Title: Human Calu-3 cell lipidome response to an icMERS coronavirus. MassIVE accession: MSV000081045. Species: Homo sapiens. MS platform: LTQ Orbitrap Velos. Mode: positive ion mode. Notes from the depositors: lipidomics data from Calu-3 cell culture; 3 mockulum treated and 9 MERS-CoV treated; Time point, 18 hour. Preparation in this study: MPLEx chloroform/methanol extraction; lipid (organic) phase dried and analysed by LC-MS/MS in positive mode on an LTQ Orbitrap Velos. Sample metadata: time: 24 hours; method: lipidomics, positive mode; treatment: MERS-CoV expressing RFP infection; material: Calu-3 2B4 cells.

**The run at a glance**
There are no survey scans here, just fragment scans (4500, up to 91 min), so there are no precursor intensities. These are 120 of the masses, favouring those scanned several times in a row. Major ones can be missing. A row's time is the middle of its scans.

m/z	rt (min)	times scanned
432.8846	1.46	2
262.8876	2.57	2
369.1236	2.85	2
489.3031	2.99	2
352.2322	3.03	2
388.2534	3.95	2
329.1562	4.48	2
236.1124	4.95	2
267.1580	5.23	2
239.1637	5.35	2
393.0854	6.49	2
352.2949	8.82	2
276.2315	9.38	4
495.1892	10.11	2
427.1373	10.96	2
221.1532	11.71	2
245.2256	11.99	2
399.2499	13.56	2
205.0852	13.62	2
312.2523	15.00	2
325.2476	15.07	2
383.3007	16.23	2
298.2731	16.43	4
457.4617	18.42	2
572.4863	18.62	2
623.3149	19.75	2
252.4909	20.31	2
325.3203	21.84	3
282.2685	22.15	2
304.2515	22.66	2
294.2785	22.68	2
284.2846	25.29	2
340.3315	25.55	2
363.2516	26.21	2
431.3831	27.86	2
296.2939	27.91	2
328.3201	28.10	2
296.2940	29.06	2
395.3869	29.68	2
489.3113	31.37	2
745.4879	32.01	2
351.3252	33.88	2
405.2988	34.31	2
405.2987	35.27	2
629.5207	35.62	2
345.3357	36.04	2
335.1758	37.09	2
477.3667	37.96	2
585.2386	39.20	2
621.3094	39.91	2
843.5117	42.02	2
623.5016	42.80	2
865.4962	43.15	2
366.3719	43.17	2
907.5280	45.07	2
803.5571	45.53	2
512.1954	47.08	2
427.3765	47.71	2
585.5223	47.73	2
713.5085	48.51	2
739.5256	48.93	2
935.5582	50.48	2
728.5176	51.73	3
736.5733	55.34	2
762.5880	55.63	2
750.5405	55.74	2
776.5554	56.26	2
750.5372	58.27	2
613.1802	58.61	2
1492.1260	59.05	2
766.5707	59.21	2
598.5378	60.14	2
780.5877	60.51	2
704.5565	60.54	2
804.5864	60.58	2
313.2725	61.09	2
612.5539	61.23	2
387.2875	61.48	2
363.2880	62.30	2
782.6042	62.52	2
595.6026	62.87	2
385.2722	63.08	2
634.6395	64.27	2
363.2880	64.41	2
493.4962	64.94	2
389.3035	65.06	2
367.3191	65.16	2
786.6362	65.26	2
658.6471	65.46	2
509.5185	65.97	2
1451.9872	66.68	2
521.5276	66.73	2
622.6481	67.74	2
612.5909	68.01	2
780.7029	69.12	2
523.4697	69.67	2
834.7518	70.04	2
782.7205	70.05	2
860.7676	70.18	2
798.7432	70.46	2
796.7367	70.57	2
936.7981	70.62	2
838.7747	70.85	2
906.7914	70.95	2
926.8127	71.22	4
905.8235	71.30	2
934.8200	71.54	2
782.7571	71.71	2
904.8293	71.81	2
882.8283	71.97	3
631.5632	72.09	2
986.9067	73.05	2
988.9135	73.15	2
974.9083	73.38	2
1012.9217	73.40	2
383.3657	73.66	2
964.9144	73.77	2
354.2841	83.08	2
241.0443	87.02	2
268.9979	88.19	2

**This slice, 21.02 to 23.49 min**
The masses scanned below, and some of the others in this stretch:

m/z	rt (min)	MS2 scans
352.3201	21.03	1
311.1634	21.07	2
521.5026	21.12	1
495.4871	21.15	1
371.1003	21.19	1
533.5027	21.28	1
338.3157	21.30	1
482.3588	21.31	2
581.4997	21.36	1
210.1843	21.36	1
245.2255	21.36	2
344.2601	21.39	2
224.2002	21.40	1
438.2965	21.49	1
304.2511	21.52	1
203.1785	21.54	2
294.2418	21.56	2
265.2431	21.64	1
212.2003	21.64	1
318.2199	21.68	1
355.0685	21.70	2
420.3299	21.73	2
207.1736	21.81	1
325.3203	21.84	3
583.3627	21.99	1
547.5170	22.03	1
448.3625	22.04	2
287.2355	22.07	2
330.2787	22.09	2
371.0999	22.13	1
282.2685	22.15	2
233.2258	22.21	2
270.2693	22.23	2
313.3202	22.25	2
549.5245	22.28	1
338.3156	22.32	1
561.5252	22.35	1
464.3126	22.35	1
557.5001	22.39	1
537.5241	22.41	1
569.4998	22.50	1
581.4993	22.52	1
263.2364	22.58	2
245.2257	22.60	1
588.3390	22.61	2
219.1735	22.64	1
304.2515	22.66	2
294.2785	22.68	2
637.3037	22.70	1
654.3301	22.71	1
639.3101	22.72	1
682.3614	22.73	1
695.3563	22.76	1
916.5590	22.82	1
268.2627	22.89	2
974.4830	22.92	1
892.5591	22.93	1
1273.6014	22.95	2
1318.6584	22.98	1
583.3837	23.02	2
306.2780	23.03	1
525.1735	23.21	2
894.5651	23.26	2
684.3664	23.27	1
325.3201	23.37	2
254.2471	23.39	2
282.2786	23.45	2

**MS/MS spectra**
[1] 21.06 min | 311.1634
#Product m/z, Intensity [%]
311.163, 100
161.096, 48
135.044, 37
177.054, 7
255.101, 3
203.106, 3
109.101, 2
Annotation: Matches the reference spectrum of Avobenzone. Formula C20H22O3, ion [M+H]+, structure COc1ccc(C(=O)CC(=O)c2ccc(C(C)(C)C)cc2)cc1.
Annotated peaks:
- 109.101 C8H13+
- 135.044 C8H7O2+ methylenedioxybenzyl or methoxybenzoyl
- 161.096 C11H13O+ (C9H10O2 lost)
- 177.054 C10H9O3+ (C10H14 lost)
- 203.106 C13H15O2+ (C7H8O lost)
- 255.101 C16H15O3+ (C4H8 lost)
- 311.163 C20H23O3+ (precursor)

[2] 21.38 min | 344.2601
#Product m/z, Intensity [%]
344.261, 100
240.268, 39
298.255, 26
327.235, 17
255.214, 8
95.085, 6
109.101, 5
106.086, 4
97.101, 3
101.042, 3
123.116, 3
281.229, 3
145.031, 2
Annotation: Ion C19H38NO2S+, likely [M+H]+ of C19H37NO2S; structure open. (p = 0.98).
Annotated peaks:
- 95.085 C7H11+
- 97.101 C7H13+
- 101.042 C5H9S+
- 106.086 C4H12NO2+
- 109.101 C8H13+
- 123.116 C9H15+
- 145.031 C6H9O2S+ (C13H29N lost)
- 240.268 C16H34N+ (C3H4O2S lost)
- 255.214 C16H31S+ (C3H7NO2 lost)
- 281.229 C18H33S+ (CH5NO2 lost)
- 298.255 C18H36NS+ (CH2O2 lost)
- 327.235 C19H35O2S+ (NH3 lost)
- 344.261 C19H38NO2S+ (precursor)
Structure candidates for C19H37NO2S [M+H]+, most likely first:
- CCCCCCCCCCCCCCCC1NC(C(=O)O)CS1 (in silico) 0.21
- not listed 0.79

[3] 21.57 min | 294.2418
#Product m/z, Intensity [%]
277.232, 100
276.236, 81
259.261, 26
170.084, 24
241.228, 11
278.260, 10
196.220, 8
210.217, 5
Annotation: Tentative composition C18H32NO2+. Some main peaks are unassigned, so the spectrum may be mixed.

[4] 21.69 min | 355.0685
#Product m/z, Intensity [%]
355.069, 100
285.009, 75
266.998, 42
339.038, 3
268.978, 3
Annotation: Reads as siloxane background ion. (p = 0.95)

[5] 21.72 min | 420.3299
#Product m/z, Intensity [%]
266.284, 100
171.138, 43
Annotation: Tentative composition C22H46NO6+. (p = 0.65).
Annotated peaks:
- 171.138 C10H19O2+
- 266.284 C18H36N+ (C4H10O6 lost)

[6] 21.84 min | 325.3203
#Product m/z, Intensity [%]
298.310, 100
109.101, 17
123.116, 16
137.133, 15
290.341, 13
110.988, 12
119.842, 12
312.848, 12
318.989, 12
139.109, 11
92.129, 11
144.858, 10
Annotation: Tentative composition C20H41N2O+. (p = 0.74).
Annotated peaks:
- 109.101 C8H13+
- 123.116 C9H15+
- 137.133 C10H17+ (C10H24N2O lost)
- 298.310 C19H40NO+ (HCN lost)

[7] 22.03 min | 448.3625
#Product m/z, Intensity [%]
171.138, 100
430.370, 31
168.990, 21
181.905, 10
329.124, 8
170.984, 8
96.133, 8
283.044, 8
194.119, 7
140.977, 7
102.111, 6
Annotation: Tentative composition C24H50NO6+. A better scan would help confirm this. (p = 0.81).
Annotated peaks:
- 171.138 C10H19O2+

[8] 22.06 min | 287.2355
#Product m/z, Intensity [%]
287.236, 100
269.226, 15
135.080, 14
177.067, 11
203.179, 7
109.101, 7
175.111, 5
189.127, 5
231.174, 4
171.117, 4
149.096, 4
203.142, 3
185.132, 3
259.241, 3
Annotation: The ion is C20H31O+. (p = 1.00).
Annotated peaks:
- 109.101 C8H13+ (C12H18O lost)
- 135.080 C9H11O+ (C11H20 lost)
- 149.096 C10H13O+ (C10H18 lost)
- 171.117 C13H15+ (C7H16O lost)
- 175.111 C12H15O+ (C8H16 lost)
- 185.132 C14H17+ (C6H14O lost)
- 189.127 C13H17O+ (C7H14 lost)
- 203.142 C14H19O+ (C6H12 lost)
- 203.179 C15H23+ (C5H8O lost)
- 231.174 C16H23O+ (C4H8 lost)
- 259.241 C19H31+ (CO lost)
- 269.226 C20H29+ (H2O lost)
- 287.236 C20H31O+ (precursor)

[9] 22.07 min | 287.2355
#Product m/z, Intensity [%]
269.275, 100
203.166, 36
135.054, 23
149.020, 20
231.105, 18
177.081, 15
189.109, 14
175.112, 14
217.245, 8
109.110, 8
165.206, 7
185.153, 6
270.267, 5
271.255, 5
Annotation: The ion is C20H31O+. A better scan would help confirm this. Some main peaks are unassigned, so the spectrum may be mixed.

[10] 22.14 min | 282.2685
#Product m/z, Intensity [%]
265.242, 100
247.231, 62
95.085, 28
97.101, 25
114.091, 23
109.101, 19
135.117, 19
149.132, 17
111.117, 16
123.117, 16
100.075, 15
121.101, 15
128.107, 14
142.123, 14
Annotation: Mass differences fit NH3 to 265.242, H2O + NH3 to 247.231.

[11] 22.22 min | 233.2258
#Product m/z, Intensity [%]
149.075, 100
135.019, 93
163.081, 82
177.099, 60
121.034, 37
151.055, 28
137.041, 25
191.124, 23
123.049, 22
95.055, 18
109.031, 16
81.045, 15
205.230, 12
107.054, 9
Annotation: The ion is C17H29+. A better scan would help confirm this. Some main peaks are unassigned, so the spectrum may be mixed.

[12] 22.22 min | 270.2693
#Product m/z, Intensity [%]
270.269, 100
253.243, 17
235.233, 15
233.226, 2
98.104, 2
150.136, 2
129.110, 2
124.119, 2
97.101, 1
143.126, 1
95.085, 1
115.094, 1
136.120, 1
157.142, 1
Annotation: Mass differences fit NH3 to 253.243, H2O + NH3 to 235.233.

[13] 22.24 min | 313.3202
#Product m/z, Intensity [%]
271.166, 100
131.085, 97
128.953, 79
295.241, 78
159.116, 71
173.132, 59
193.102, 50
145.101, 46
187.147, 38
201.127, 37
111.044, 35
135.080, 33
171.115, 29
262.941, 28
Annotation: Unassigned.

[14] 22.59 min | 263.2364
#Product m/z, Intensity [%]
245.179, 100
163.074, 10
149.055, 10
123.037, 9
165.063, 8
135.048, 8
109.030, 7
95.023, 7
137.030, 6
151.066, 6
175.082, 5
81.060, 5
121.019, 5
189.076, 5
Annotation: The ion is C18H31O+. A better scan would help confirm this. Some main peaks are unassigned, so the spectrum may be mixed.

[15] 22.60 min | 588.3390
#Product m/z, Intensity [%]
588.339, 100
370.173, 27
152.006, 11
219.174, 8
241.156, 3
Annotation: [M+Na]+ of C33H47N3O5, probably CC(C)(C)c1cc(Cn2c(=O)[nH]c(=O)n(Cc3cc(C(C)(C)C)c(O)c(C(C)(C)C)c3)c2=O)cc(C(C)(C)C)c1O. (p = 0.75). Likely class: Benzene and substituted derivatives.
Annotated peaks:
- 152.006 C3H3N3NaO3+
- 219.174 C15H23O+
- 241.156 C15H22NaO+
- 370.173 C18H25N3NaO4+
- 588.339 C33H47N3NaO5+ (precursor)
Structure candidates for C33H47N3O5 [M+Na]+, most likely first:
- CC(C)(C)c1cc(Cn2c(=O)[nH]c(=O)n(Cc3cc(C(C)(C)C)c(O)c(C(C)(C)C)c3)c2=O)cc(C(C)(C)C)c1O 0.75
- not listed 0.25

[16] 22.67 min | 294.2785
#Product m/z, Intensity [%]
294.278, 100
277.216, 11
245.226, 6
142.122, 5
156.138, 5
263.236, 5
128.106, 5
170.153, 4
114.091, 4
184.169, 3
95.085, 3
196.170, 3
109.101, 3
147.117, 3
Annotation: The ion is C19H36NO+. (p = 0.98).
Annotated peaks:
- 95.085 C7H11+ (C12H25NO lost)
- 109.101 C8H13+ (C11H23NO lost)
- 114.091 C6H12NO+ (C13H24 lost)
- 128.106 C7H14NO+ (C12H22 lost)
- 142.122 C8H16NO+ (C11H20 lost)
- 147.117 C11H15+
- 156.138 C9H18NO+ (C10H18 lost)
- 170.153 C10H20NO+ (C9H16 lost)
- 184.169 C11H22NO+ (C8H14 lost)
- 196.170 C12H22NO+ (C7H14 lost)
- 245.226 C18H29+
- 263.236 C18H31O+ (CH5N lost)
- 294.278 C19H36NO+ (precursor)

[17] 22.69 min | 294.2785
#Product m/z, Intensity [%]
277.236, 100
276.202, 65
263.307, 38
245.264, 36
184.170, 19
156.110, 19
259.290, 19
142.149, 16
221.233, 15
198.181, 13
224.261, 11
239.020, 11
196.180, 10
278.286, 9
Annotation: The ion is C19H36NO+. A better scan would help confirm this. Some main peaks are unassigned, so the spectrum may be mixed.

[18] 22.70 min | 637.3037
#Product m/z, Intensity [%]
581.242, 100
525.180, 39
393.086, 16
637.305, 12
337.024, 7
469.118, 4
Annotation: Tentative composition C33H51O8P2+. Another ion of the same compound would help confirm this. (p = 0.70).
Annotated peaks:
- 337.024 C11H15O8P2+
- 393.086 C15H23O8P2+
- 469.118 C21H27O8P2+ (C12H24 lost)
- 525.180 C25H35O8P2+ (C8H16 lost)
- 581.242 C29H43O8P2+ (C4H8 lost)
- 637.305 C33H51O8P2+ (precursor)

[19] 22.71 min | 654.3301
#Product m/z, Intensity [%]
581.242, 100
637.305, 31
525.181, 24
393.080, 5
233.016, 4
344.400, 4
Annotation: Tentative composition C33H54NO8P2+. (p = 0.58).
Annotated peaks:
- 525.181 C25H35O8P2+ (C8H19N lost)
- 581.242 C29H43O8P2+ (C4H11N lost)
- 637.305 C33H51O8P2+ (NH3 lost)
Structure candidates for C33H50O8P2 [M+NH4]+, most likely first:
- CC(C)(C)c1ccc(OP2(=O)OCC3(CO2)COP(=O)(Oc2ccc(C(C)(C)C)cc2C(C)(C)C)OC3)c(C(C)(C)C)c1 0.33
- not listed 0.67

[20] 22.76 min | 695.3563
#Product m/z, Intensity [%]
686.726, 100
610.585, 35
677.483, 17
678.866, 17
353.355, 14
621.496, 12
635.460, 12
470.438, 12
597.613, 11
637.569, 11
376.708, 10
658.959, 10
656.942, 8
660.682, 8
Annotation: Tentative composition C35H57N2O8P2+. Another ion of the same compound would help confirm this.

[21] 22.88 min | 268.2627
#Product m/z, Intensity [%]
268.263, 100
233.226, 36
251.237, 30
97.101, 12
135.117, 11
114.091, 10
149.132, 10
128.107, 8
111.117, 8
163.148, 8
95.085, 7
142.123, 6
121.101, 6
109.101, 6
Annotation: Tentatively the lipid FA 17:1 amide (C17H33NO, [M+H]+). (p = 0.60).
Annotated peaks:
- 95.085 C7H11+ (C10H23NO lost)
- 97.101 C7H13+ (C10H21NO lost)
- 109.101 C8H13+ (C9H21NO lost)
- 111.117 C8H15+ (C9H19NO lost)
- 114.091 C6H12NO+ (C11H22 lost)
- 121.101 C9H13+
- 128.107 C7H14NO+ (C10H20 lost)
- 135.117 C10H15+
- 142.123 C8H16NO+ (C9H18 lost)
- 233.226 C17H29+ (H2O + NH3 lost)
- 251.237 C17H31O+ (NH3 lost)
- 268.263 C17H34NO+ (precursor)

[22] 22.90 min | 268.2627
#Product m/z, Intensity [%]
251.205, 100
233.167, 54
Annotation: The ion is C17H34NO+. A better scan would help confirm this. Some main peaks are unassigned, so the spectrum may be mixed.

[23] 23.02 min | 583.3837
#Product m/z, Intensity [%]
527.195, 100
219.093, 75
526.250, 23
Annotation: Tentative composition C33H51N4O5+. Another ion of the same compound would help confirm this. Some main peaks are unassigned, so the spectrum may be mixed.

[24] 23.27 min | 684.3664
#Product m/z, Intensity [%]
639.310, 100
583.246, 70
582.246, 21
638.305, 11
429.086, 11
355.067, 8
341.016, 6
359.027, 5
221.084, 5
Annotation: Reads as siloxane background ion. (p = 0.95)

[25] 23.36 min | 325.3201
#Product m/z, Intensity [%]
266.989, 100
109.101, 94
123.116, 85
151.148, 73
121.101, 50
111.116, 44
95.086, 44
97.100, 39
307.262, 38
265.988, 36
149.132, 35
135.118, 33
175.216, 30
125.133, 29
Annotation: Tentative composition C20H41N2O+. A better scan would help confirm this. (p = 0.73).
Annotated peaks:
- 95.086 C7H11+
- 97.100 C7H13+
- 109.101 C8H13+
- 111.116 C8H15+
- 121.101 C9H13+
- 123.116 C9H15+
- 125.133 C9H17+
- 149.132 C11H17+
- 151.148 C11H19+ (C9H22N2O lost)
Structure candidates for C20H40N2O [M+H]+, most likely first:
- [(Z)-nonadec-9-enyl]urea, CCCCCCCCCC=CCCCCCCCCNC(N)=O 0.04
- 20-aminoicos-9-enamide, NCCCCCCCCCCC=CCCCCCCCC(N)=O 0.03
- not listed 0.93

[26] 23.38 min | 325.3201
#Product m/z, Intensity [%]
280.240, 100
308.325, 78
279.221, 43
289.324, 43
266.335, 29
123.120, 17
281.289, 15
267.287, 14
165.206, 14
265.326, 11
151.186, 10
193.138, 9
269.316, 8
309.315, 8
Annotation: Tentative composition C20H41N2O+. A better scan would help confirm this. Some main peaks are unassigned, so the spectrum may be mixed.

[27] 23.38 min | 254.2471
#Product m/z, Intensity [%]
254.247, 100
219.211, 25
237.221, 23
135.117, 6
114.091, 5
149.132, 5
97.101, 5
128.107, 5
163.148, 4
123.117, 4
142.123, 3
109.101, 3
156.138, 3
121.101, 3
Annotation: Tentatively the lipid FA 16:1 amide (C16H31NO, [M+H]+). (p = 0.54).
Annotated peaks:
- 97.101 C7H13+ (C9H19NO lost)
- 109.101 C8H13+ (C8H19NO lost)
- 114.091 C6H12NO+ (C10H20 lost)
- 121.101 C9H13+
- 123.117 C9H15+ (C7H17NO lost)
- 128.107 C7H14NO+ (C9H18 lost)
- 135.117 C10H15+
- 142.123 C8H16NO+ (C8H16 lost)
- 156.138 C9H18NO+ (C7H14 lost)
- 219.211 C16H27+ (H2O + NH3 lost)
- 237.221 C16H29O+ (NH3 lost)
- 254.247 C16H32NO+ (precursor)

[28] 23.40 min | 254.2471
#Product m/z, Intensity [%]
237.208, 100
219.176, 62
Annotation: The ion is C16H32NO+. A better scan would help confirm this.

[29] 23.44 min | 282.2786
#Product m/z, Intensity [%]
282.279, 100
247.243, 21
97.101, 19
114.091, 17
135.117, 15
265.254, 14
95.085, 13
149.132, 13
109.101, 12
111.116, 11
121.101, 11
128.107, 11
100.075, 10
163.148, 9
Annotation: The ion is C18H36NO+. (p = 1.00).
Annotated peaks:
- 95.085 C7H11+ (C11H25NO lost)
- 97.101 C7H13+ (C11H23NO lost)
- 100.075 C5H10NO+ (C13H26 lost)
- 109.101 C8H13+ (C10H23NO lost)
- 111.116 C8H15+ (C10H21NO lost)
- 114.091 C6H12NO+ (C12H24 lost)
- 121.101 C9H13+
- 128.107 C7H14NO+ (C11H22 lost)
- 135.117 C10H15+
- 149.132 C11H17+
- 282.279 C18H36NO+ (precursor)

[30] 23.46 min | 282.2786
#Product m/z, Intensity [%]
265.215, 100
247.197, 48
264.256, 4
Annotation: Tentative composition C18H36NO+. Some main peaks are unassigned, so the spectrum may be mixed.

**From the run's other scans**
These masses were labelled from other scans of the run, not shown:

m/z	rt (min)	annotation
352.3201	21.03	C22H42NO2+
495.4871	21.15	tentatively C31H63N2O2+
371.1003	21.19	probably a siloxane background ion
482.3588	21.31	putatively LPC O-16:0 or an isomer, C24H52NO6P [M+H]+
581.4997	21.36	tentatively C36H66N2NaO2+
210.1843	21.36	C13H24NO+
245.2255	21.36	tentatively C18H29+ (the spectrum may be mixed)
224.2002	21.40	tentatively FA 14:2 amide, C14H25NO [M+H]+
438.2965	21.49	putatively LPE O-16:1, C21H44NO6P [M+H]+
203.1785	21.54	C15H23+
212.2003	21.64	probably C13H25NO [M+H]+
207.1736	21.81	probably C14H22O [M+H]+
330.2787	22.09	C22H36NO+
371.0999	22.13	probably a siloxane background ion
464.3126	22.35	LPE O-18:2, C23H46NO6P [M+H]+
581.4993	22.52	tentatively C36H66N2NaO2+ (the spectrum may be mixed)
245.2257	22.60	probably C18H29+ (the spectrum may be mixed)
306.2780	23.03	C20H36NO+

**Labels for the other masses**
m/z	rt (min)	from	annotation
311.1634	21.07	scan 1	putatively Avobenzone, C20H22O3 [M+H]+
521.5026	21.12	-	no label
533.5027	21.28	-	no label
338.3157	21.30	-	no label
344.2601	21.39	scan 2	probably C19H37NO2S [M+H]+
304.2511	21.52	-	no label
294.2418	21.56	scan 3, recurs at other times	tentatively C18H32NO2+ (the spectrum may be mixed) (perhaps background, or a peak's tail)
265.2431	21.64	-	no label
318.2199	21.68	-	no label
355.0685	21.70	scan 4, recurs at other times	probably a siloxane background ion (perhaps background, or a peak's tail)
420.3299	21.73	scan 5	tentatively C22H46NO6+
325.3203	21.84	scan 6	tentatively C20H41N2O+
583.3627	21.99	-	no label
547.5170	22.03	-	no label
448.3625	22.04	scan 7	tentatively C24H50NO6+
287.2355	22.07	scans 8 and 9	C20H31O+
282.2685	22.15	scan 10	no label
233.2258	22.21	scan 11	probably C17H29+ (the spectrum may be mixed)
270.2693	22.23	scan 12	no label
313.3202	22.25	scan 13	no label
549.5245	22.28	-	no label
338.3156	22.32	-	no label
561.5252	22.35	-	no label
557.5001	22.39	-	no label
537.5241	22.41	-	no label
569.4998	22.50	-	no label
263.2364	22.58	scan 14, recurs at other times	probably C18H31O+ (the spectrum may be mixed) (perhaps background, or a peak's tail)
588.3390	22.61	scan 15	likely CC(C)(C)c1cc(Cn2c(=O)[nH]c(=O)n(Cc3cc(C(C)(C)C)c(O)c(C(C)(C)C)c3)c2=O)cc(C(C)(C)C)c1O, C33H47N3O5 [M+Na]+, usually a lab contaminant
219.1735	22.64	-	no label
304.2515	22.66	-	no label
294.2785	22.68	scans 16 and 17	C19H36NO+
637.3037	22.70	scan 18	tentatively C33H51O8P2+
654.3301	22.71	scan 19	tentatively C33H54NO8P2+
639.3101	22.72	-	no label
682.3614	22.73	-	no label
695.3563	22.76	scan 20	tentatively C35H57N2O8P2+
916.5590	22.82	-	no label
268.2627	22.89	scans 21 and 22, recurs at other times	tentatively FA 17:1 amide, C17H33NO [M+H]+, usually a lab contaminant (perhaps background, or a peak's tail)
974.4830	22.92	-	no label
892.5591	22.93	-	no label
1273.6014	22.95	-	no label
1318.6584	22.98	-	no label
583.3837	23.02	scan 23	tentatively C33H51N4O5+ (the spectrum may be mixed)
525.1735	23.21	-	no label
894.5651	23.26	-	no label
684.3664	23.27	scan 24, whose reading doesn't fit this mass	no label
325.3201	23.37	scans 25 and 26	tentatively C20H41N2O+
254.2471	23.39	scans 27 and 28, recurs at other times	tentatively FA 16:1 amide, C16H31NO [M+H]+ (perhaps background, or a peak's tail)
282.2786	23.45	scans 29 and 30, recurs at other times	C18H36NO+ (perhaps background, or a peak's tail)